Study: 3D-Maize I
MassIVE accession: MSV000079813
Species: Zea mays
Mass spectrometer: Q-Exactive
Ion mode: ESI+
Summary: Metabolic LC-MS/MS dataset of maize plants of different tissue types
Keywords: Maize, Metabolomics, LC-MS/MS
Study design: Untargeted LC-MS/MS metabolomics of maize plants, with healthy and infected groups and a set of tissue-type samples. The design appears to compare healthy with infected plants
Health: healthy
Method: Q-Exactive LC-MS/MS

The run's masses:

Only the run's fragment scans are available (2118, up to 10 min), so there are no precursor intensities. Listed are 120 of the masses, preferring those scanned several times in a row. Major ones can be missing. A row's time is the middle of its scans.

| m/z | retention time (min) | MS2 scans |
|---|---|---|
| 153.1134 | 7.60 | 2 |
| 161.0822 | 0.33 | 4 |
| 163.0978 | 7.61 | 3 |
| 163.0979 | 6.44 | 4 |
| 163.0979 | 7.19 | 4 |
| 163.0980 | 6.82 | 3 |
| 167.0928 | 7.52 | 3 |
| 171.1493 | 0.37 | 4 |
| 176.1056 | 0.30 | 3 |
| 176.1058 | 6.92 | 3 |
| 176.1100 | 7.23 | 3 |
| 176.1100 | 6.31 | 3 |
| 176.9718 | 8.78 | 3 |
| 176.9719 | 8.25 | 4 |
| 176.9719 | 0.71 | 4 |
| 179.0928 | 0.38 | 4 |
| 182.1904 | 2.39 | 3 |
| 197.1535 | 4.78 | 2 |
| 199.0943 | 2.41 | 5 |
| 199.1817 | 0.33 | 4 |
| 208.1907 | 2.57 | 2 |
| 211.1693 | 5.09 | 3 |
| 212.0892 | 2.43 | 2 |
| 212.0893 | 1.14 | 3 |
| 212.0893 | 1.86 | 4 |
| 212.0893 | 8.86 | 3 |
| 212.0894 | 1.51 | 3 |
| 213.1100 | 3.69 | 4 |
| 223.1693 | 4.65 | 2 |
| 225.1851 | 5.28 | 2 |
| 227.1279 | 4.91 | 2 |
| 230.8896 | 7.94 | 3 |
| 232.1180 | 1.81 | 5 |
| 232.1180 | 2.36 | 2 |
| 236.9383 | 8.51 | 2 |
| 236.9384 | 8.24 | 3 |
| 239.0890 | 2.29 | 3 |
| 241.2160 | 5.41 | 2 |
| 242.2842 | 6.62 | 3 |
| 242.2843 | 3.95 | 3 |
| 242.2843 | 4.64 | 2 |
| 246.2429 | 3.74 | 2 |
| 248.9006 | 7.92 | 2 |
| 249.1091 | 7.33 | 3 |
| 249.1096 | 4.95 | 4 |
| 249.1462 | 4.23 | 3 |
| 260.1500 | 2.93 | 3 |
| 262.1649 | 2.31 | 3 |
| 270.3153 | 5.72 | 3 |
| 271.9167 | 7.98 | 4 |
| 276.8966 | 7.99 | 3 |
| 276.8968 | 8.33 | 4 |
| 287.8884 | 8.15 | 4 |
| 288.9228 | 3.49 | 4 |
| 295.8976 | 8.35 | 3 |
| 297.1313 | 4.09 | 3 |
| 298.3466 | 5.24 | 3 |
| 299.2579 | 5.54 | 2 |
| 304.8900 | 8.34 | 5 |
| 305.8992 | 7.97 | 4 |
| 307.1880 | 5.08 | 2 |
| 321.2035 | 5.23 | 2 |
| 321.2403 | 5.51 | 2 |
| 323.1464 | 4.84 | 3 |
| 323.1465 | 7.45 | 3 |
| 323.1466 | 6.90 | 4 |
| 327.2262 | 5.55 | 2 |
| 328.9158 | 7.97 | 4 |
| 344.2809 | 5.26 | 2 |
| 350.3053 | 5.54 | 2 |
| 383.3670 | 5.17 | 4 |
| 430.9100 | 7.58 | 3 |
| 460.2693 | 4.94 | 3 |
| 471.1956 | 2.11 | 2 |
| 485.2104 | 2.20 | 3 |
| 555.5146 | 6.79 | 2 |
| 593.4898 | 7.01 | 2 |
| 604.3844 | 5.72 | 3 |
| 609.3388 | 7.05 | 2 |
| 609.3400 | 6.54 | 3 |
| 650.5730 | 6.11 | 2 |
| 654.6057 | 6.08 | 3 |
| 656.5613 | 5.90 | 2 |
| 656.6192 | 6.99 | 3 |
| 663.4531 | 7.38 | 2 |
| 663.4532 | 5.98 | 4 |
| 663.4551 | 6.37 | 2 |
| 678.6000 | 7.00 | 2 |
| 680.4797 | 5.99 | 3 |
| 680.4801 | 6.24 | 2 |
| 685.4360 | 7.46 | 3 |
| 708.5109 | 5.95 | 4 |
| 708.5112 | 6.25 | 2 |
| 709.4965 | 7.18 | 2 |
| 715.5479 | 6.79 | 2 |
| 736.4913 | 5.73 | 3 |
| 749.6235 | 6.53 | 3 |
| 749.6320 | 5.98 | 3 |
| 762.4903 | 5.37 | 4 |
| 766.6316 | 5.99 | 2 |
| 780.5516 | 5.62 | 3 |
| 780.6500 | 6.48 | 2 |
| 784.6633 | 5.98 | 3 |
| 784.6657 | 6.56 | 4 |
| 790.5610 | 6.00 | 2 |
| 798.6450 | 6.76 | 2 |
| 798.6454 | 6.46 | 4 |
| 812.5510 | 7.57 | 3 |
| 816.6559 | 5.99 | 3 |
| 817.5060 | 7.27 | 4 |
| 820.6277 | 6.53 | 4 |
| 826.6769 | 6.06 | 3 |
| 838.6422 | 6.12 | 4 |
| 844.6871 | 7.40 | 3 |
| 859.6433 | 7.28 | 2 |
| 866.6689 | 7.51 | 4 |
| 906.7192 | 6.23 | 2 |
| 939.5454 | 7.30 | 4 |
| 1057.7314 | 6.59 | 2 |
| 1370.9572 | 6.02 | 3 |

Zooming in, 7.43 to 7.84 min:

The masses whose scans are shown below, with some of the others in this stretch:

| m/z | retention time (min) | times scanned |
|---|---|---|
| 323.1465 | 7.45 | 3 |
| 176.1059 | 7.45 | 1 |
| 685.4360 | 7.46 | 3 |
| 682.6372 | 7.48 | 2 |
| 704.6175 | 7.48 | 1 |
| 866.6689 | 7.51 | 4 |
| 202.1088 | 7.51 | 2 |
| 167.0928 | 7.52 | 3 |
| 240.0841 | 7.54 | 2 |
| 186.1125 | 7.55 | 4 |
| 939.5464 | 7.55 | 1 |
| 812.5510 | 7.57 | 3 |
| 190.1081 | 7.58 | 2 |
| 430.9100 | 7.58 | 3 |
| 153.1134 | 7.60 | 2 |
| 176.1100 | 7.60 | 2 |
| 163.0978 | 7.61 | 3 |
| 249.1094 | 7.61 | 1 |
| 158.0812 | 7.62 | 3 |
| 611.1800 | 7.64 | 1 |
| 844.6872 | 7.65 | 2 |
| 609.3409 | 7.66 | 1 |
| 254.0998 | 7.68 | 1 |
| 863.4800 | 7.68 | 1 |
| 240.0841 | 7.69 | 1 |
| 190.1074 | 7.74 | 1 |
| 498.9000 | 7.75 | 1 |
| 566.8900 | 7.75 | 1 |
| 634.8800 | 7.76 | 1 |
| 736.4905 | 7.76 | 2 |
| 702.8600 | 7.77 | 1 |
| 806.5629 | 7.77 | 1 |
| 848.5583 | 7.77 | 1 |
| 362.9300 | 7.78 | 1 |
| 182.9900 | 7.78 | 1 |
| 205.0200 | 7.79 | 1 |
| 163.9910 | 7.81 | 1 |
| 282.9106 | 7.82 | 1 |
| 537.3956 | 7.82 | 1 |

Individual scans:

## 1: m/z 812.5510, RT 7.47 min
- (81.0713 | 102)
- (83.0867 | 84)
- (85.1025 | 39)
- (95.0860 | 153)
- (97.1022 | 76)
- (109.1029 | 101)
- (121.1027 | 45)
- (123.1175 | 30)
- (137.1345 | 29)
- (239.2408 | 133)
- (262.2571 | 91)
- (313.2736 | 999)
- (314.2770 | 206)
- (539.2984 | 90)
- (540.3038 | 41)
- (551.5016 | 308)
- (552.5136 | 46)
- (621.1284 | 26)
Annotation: The fragments point to sulfoquinovosyldiacylglycerol: SQDG 16:0_16:0, C41H78O12S, [M+NH4]+.
Annotated peaks: 83.0867 C6H11+; 95.0860 C7H11+; 97.1022 C7H13+; 121.1027 C9H13+; 313.2736 C19H37O3+

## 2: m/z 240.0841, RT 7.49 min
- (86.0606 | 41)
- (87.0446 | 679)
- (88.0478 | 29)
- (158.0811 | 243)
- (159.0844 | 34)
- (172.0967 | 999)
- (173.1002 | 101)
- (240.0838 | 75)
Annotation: Likely formula C9H15NO5 ([M+Na]+, ion C9H15NNaO5+). Likely class: Carboxylic acids and derivatives. Another ion of the same compound would help confirm this.
Annotated peaks: 86.0606 C4H8NO+; 87.0446 C4H7O2+; 158.0811 C7H12NO3+ (loss of C2H3NaO2); 172.0967 C8H14NO3+ (loss of CHNaO2); 240.0838 precursor

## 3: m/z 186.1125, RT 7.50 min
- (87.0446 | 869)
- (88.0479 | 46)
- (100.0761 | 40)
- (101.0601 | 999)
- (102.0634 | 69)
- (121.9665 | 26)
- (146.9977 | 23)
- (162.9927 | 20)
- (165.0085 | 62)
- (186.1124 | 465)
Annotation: Ion formula C9H16NO3+; adduct and structure open.
Annotated peaks: 87.0446 C4H7O2+ (loss of C5H9NO); 101.0601 C5H9O2+ (loss of C4H7NO); 186.1124 precursor

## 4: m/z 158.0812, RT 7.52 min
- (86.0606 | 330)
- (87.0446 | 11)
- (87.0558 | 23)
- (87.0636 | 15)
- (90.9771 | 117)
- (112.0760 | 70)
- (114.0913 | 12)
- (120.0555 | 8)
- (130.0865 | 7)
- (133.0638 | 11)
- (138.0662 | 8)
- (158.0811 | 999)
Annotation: Ion formula C7H12NO3+; adduct and structure open.
Annotated peaks: 86.0606 C4H8NO+ (loss of C3H4O2); 112.0760 C6H10NO+ (loss of CH2O2); 158.0811 precursor

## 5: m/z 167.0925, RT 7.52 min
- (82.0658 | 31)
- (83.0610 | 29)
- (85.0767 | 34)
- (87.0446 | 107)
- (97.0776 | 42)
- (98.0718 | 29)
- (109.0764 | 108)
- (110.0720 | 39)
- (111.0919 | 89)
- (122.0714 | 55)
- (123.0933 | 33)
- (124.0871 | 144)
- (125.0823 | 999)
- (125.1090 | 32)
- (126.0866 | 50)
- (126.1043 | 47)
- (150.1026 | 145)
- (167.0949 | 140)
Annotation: Likely formula C7H10N4O ([M+H]+, ion C7H11N4O+).
Candidates for C7H10N4O [M+H]+, with the chance of each: CC(=O)Nc1nc(C)nc(C)n1 (in silico), p=0.06; CC(=O)Nc1nnc(C)c(C)n1 (in silico), p=0.05; N-[6-(methylamino)pyrimidin-4-yl]acetamide, CNc1cc(NC(C)=O)ncn1, p=0.04; none of these, p=0.85
Annotated peaks: 109.0764 C6H9N2+ (loss of CH2N2O); 111.0919 C6H11N2+ (loss of CN2O); 122.0714 C6H8N3+ (loss of CH3NO); 124.0871 C6H10N3+ (loss of HNCO); 125.0823 C5H9N4+ (loss of C2H2O); 167.0949 precursor

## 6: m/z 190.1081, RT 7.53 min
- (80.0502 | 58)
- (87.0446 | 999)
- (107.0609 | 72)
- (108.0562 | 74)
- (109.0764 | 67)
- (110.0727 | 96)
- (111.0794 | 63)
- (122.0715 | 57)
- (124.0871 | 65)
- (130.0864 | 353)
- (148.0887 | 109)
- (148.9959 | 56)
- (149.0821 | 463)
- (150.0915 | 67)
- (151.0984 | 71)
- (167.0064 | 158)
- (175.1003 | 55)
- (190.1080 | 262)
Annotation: Ion formula C8H16NO4+; adduct and structure open.
Annotated peaks: 80.0502 C5H6N+; 87.0446 C4H7O2+; 130.0864 C6H12NO2+ (loss of C2H4O2); 149.0821 C6H13O4+ (loss of C2H3N); 190.1080 precursor

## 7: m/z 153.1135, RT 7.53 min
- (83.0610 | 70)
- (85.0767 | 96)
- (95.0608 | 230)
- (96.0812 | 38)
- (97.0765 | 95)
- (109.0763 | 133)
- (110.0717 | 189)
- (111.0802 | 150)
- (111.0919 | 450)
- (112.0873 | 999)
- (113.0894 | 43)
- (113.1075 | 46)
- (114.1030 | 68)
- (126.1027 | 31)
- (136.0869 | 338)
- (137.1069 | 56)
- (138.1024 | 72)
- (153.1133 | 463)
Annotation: Ion formula C7H13N4+; adduct and structure open.
Annotated peaks: 83.0610 C4H7N2+ (loss of C3H6N2); 85.0767 C4H9N2+ (loss of C3H4N2); 95.0608 C5H7N2+ (loss of C2H6N2); 97.0765 C5H9N2+ (loss of C2H4N2); 109.0763 C6H9N2+ (loss of CH4N2); 110.0717 C5H8N3+ (loss of C2H5N); 111.0919 C6H11N2+ (loss of CH2N2); 112.0873 C5H10N3+ (loss of C2H3N); 113.1075 C6H13N2+ (loss of CN2); 114.1030 C5H12N3+ (loss of C2HN); 136.0869 C7H10N3+ (loss of NH3); 153.1133 precursor

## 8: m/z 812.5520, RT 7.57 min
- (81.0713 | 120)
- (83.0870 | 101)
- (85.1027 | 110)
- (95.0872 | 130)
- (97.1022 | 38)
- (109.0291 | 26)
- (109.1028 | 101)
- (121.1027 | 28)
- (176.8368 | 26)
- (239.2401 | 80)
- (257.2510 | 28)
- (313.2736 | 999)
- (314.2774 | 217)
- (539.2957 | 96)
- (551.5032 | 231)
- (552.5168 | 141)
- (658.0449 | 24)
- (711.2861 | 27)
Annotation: The fragments point to sulfoquinovosyldiacylglycerol: SQDG 16:0_16:0, C41H78O12S, [M+NH4]+.
Annotated peaks: 551.5032 C35H67O4+; 552.5168 C38H66NO+

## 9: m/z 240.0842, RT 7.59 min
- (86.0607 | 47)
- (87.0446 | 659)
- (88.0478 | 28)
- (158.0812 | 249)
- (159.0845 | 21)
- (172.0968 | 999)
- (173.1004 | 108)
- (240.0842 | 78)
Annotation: Likely formula C9H15NO5 ([M+Na]+, ion C9H15NNaO5+). Another ion of the same compound would help confirm this.
Annotated peaks: 86.0607 C4H8NO+; 87.0446 C4H7O2+; 158.0812 C7H12NO3+ (loss of C2H3NaO2); 172.0968 C8H14NO3+ (loss of CHNaO2); 240.0842 precursor

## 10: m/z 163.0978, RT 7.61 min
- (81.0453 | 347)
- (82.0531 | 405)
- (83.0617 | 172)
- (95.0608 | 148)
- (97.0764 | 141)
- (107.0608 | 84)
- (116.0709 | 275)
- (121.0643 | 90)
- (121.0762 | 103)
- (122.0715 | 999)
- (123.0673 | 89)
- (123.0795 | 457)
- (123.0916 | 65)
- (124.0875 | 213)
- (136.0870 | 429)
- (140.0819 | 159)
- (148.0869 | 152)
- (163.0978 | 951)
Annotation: Ion formula C8H11N4+; adduct and structure open.
Annotated peaks: 81.0453 C4H5N2+ (loss of C4H6N2); 83.0617 C4H7N2+ (loss of C4H4N2); 95.0608 C5H7N2+ (loss of C3H4N2); 97.0764 C5H9N2+ (loss of C3H2N2); 107.0608 C6H7N2+ (loss of C2H4N2); 121.0762 C7H9N2+ (loss of CH2N2); 122.0715 C6H8N3+ (loss of C2H3N); 123.0673 C5H7N4+ (loss of C3H4); 123.0795 C6H9N3+•; 123.0916 C7H11N2+ (loss of CN2); 124.0875 C6H10N3+ (loss of C2HN); 136.0870 C7H10N3+ (loss of HCN); 163.0978 precursor

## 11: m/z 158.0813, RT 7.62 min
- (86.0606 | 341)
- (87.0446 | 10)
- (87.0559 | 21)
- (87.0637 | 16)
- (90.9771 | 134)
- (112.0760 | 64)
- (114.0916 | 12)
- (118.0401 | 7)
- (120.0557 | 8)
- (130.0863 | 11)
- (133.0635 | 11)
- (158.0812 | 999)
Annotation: Ion formula C7H12NO3+; adduct and structure open.
Annotated peaks: 86.0606 C4H8NO+ (loss of C3H4O2); 112.0760 C6H10NO+ (loss of CH2O2); 158.0812 precursor

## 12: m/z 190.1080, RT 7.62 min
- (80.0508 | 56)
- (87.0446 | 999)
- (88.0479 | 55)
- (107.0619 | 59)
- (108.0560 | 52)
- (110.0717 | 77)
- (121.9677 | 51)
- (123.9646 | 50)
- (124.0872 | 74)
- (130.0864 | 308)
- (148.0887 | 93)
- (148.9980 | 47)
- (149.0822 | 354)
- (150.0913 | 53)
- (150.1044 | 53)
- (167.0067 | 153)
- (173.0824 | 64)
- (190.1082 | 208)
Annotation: Ion formula C8H16NO4+; adduct and structure open.
Annotated peaks: 80.0508 C5H6N+; 87.0446 C4H7O2+; 130.0864 C6H12NO2+ (loss of C2H4O2); 149.0822 C6H13O4+ (loss of C2H3N); 173.0824 C8H13O4+ (loss of NH3); 190.1082 precursor

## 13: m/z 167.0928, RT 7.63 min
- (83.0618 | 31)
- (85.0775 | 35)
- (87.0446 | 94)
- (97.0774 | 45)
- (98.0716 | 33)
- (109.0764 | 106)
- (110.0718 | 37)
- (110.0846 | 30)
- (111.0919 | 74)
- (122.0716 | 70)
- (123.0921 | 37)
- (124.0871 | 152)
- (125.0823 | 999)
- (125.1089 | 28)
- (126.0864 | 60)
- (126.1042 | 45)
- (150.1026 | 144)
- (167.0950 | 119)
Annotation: Likely formula C7H10N4O ([M+H]+, ion C7H11N4O+). Likely class: Organonitrogen compounds.
Candidates for C7H10N4O [M+H]+, with the chance of each: CC(=O)Nc1nc(C)nc(C)n1 (in silico), p=0.06; CC(=O)Nc1nnc(C)c(C)n1 (in silico), p=0.05; N-[6-(methylamino)pyrimidin-4-yl]acetamide, CNc1cc(NC(C)=O)ncn1, p=0.04; none of these, p=0.85
Annotated peaks: 97.0774 C5H9N2+ (loss of C2H2N2O); 109.0764 C6H9N2+ (loss of CH2N2O); 111.0919 C6H11N2+ (loss of CN2O); 122.0716 C6H8N3+ (loss of CH3NO); 124.0871 C6H10N3+ (loss of HNCO); 125.0823 C5H9N4+ (loss of C2H2O); 167.0950 precursor

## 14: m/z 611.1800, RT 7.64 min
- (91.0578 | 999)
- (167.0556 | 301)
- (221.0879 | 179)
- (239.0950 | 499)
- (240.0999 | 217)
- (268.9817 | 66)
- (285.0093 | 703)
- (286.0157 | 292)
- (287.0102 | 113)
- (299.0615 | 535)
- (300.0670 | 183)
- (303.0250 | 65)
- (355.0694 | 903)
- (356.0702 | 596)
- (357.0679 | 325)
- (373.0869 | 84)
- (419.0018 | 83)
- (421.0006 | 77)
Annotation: Reads as siloxane background ion.

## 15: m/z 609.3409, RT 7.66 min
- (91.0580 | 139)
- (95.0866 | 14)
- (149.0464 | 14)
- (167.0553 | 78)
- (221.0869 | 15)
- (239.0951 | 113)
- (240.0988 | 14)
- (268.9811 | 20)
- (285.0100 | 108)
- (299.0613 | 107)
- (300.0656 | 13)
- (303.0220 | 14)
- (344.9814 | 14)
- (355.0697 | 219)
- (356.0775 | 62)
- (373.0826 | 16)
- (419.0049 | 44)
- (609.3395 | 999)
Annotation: Reads as siloxane background ion.

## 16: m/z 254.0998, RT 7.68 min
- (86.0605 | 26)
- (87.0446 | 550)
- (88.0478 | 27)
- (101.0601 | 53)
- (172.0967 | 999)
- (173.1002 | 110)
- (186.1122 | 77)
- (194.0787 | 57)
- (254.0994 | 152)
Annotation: Likely formula C10H17NO5 ([M+Na]+, ion C10H17NNaO5+). Another ion of the same compound would help confirm this.
Annotated peaks: 87.0446 C4H7O2+; 101.0601 C5H9O2+; 172.0967 C8H14NO3+ (loss of C2H3NaO2); 194.0787 C8H13NNaO3+ (loss of C2H4O2); 254.0994 precursor

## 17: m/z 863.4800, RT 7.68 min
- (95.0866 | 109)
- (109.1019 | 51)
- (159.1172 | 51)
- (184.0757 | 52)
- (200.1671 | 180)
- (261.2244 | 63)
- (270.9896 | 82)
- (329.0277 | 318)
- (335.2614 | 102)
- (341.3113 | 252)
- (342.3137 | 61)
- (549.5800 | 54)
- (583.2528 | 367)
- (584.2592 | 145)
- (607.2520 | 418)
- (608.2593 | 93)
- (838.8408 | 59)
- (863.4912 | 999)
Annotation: Small ions: 159.1172 C12H15+, 109.1019 C8H13+, 95.0866 C7H11+. Formula: undetermined. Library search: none.

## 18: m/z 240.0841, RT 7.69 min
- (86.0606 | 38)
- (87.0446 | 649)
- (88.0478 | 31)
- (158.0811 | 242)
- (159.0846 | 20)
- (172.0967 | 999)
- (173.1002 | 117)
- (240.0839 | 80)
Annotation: Likely formula C9H15NO5 ([M+Na]+, ion C9H15NNaO5+). Another ion of the same compound would help confirm this.
Annotated peaks: 87.0446 C4H7O2+; 158.0811 C7H12NO3+ (loss of C2H3NaO2); 172.0967 C8H14NO3+ (loss of CHNaO2); 240.0839 precursor

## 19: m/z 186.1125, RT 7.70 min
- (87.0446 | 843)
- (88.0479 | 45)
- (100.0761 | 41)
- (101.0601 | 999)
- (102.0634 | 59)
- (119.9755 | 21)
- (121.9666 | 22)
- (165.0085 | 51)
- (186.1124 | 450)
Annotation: Ion formula C9H16NO3+; adduct and structure open.
Annotated peaks: 87.0446 C4H7O2+ (loss of C5H9NO); 100.0761 C5H10NO+ (loss of C4H6O2); 101.0601 C5H9O2+ (loss of C4H7NO); 186.1124 precursor

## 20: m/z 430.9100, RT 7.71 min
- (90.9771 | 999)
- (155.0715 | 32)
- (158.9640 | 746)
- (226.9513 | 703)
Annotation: Reads as salt cluster ion.

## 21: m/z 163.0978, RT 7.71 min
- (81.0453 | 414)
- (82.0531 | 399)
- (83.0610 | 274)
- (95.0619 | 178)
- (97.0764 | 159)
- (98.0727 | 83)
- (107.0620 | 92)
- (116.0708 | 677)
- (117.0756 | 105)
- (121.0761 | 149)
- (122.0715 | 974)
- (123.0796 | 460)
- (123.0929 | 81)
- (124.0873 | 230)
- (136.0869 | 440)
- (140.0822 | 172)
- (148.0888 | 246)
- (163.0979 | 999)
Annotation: Ion formula C8H11N4+; adduct and structure open.
Annotated peaks: 81.0453 C4H5N2+ (loss of C4H6N2); 83.0610 C4H7N2+ (loss of C4H4N2); 97.0764 C5H9N2+ (loss of C3H2N2); 98.0727 C4H8N3+ (loss of C4H3N); 121.0761 C7H9N2+ (loss of CH2N2); 122.0715 C6H8N3+ (loss of C2H3N); 123.0796 C6H9N3+•; 123.0929 C7H11N2+ (loss of CN2); 124.0873 C6H10N3+ (loss of C2HN); 136.0869 C7H10N3+ (loss of HCN); 163.0979 precursor

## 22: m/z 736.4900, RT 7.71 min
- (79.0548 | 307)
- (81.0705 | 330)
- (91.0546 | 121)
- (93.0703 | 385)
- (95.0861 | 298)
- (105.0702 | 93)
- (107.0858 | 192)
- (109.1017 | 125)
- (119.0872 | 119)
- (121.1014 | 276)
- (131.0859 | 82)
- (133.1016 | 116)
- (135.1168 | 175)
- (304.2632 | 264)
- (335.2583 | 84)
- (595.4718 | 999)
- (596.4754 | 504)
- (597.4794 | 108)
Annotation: [M+H]+ of PE 36:6, C41H70NO8P (rule-based lipid annotation).
Annotated peaks: 79.0548 C6H7+; 81.0705 C6H9+; 91.0546 C7H7+; 93.0703 C7H9+; 95.0861 C7H11+; 105.0702 C8H9+; 107.0858 C8H11+; 109.1017 C8H13+; 121.1014 C9H13+; 131.0859 C10H11+; 133.1016 C10H13+; 135.1168 C10H15+; 335.2583 C21H35O3+

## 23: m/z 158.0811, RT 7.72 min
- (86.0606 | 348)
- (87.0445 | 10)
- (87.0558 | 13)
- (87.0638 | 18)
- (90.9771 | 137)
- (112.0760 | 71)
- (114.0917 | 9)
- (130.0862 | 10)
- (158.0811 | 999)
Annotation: Ion formula C7H12NO3+; adduct and structure open.
Annotated peaks: 86.0606 C4H8NO+ (loss of C3H4O2); 112.0760 C6H10NO+ (loss of CH2O2); 158.0811 precursor

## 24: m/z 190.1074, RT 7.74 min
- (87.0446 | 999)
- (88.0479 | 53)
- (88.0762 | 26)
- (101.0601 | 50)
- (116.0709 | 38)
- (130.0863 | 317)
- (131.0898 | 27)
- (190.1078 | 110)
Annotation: Ion formula C8H16NO4+; adduct and structure open.
Annotated peaks: 87.0446 C4H7O2+; 101.0601 C5H9O2+ (loss of C3H7NO2); 130.0863 C6H12NO2+ (loss of C2H4O2); 190.1078 precursor

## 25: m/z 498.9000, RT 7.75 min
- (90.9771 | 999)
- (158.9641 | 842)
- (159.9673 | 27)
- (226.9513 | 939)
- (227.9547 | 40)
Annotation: Reads as salt cluster ion.

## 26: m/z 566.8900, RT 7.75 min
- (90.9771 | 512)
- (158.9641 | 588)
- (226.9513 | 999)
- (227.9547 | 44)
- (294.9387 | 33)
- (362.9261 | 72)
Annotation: Reads as salt cluster ion.

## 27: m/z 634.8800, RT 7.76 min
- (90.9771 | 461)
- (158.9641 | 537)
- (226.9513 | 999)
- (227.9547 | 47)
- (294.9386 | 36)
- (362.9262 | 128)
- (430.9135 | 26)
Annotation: Reads as salt cluster ion.

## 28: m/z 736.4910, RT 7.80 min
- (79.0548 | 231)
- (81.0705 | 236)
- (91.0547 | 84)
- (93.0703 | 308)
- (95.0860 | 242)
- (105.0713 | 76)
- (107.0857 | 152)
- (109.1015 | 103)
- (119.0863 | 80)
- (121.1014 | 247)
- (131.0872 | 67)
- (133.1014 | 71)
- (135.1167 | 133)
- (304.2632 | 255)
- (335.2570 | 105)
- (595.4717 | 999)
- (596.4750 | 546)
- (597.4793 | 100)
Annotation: Fragments are those of a phosphatidylethanolamine. Mass fits PE 36:6, C41H70NO8P, as [M+H]+.
Annotated peaks: 79.0548 C6H7+; 81.0705 C6H9+; 91.0547 C7H7+; 93.0703 C7H9+; 95.0860 C7H11+; 105.0713 C8H9+; 107.0857 C8H11+; 109.1015 C8H13+; 119.0863 C9H11+; 121.1014 C9H13+; 133.1014 C10H13+; 135.1167 C10H15+

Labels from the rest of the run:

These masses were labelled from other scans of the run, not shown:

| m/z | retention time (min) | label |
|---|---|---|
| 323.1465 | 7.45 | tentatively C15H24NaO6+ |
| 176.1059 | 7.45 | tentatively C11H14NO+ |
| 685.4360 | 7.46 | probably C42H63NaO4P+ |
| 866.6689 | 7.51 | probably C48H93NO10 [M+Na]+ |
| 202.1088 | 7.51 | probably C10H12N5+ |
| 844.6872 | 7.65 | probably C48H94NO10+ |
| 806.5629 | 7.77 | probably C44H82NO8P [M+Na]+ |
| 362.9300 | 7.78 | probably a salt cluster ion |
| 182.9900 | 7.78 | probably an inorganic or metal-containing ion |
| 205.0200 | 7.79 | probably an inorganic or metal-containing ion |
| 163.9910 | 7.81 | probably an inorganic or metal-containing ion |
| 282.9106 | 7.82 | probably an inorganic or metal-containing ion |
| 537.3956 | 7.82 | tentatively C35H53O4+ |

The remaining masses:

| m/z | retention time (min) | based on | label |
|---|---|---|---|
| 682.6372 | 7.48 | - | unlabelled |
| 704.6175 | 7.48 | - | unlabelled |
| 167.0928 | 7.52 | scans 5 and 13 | probably C7H10N4O [M+H]+ |
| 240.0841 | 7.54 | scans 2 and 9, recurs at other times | probably C9H15NO5 [M+Na]+ (perhaps background, or a peak's tail) |
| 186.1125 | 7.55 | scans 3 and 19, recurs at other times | C9H16NO3+ (perhaps background, or a peak's tail) |
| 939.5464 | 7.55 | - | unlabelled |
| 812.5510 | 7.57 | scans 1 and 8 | SQDG 16:0_16:0, C41H78O12S [M+NH4]+ |
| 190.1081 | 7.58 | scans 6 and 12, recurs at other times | C8H16NO4+ (perhaps background, or a peak's tail) |
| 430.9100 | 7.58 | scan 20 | probably a salt cluster ion |
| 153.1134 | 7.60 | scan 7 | C7H13N4+ |
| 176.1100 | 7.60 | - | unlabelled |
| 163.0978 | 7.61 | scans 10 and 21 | C8H11N4+ |
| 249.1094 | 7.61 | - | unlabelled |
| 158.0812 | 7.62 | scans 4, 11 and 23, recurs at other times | C7H12NO3+ (perhaps background, or a peak's tail) |
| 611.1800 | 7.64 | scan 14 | probably a siloxane background ion |
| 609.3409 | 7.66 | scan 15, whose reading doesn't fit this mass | unlabelled |
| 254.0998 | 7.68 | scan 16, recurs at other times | probably C10H17NO5 [M+Na]+ (perhaps background, or a peak's tail) |
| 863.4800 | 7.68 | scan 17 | unlabelled |
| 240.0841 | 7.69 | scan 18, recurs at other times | probably C9H15NO5 [M+Na]+ (perhaps background, or a peak's tail) |
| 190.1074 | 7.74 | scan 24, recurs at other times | C8H16NO4+ (perhaps background, or a peak's tail) |
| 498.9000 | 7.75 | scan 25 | probably a salt cluster ion |
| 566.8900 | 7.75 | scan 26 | probably a salt cluster ion |
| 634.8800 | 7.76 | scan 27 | probably a salt cluster ion |
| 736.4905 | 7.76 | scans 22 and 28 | PE 36:6, C41H70NO8P [M+H]+ |
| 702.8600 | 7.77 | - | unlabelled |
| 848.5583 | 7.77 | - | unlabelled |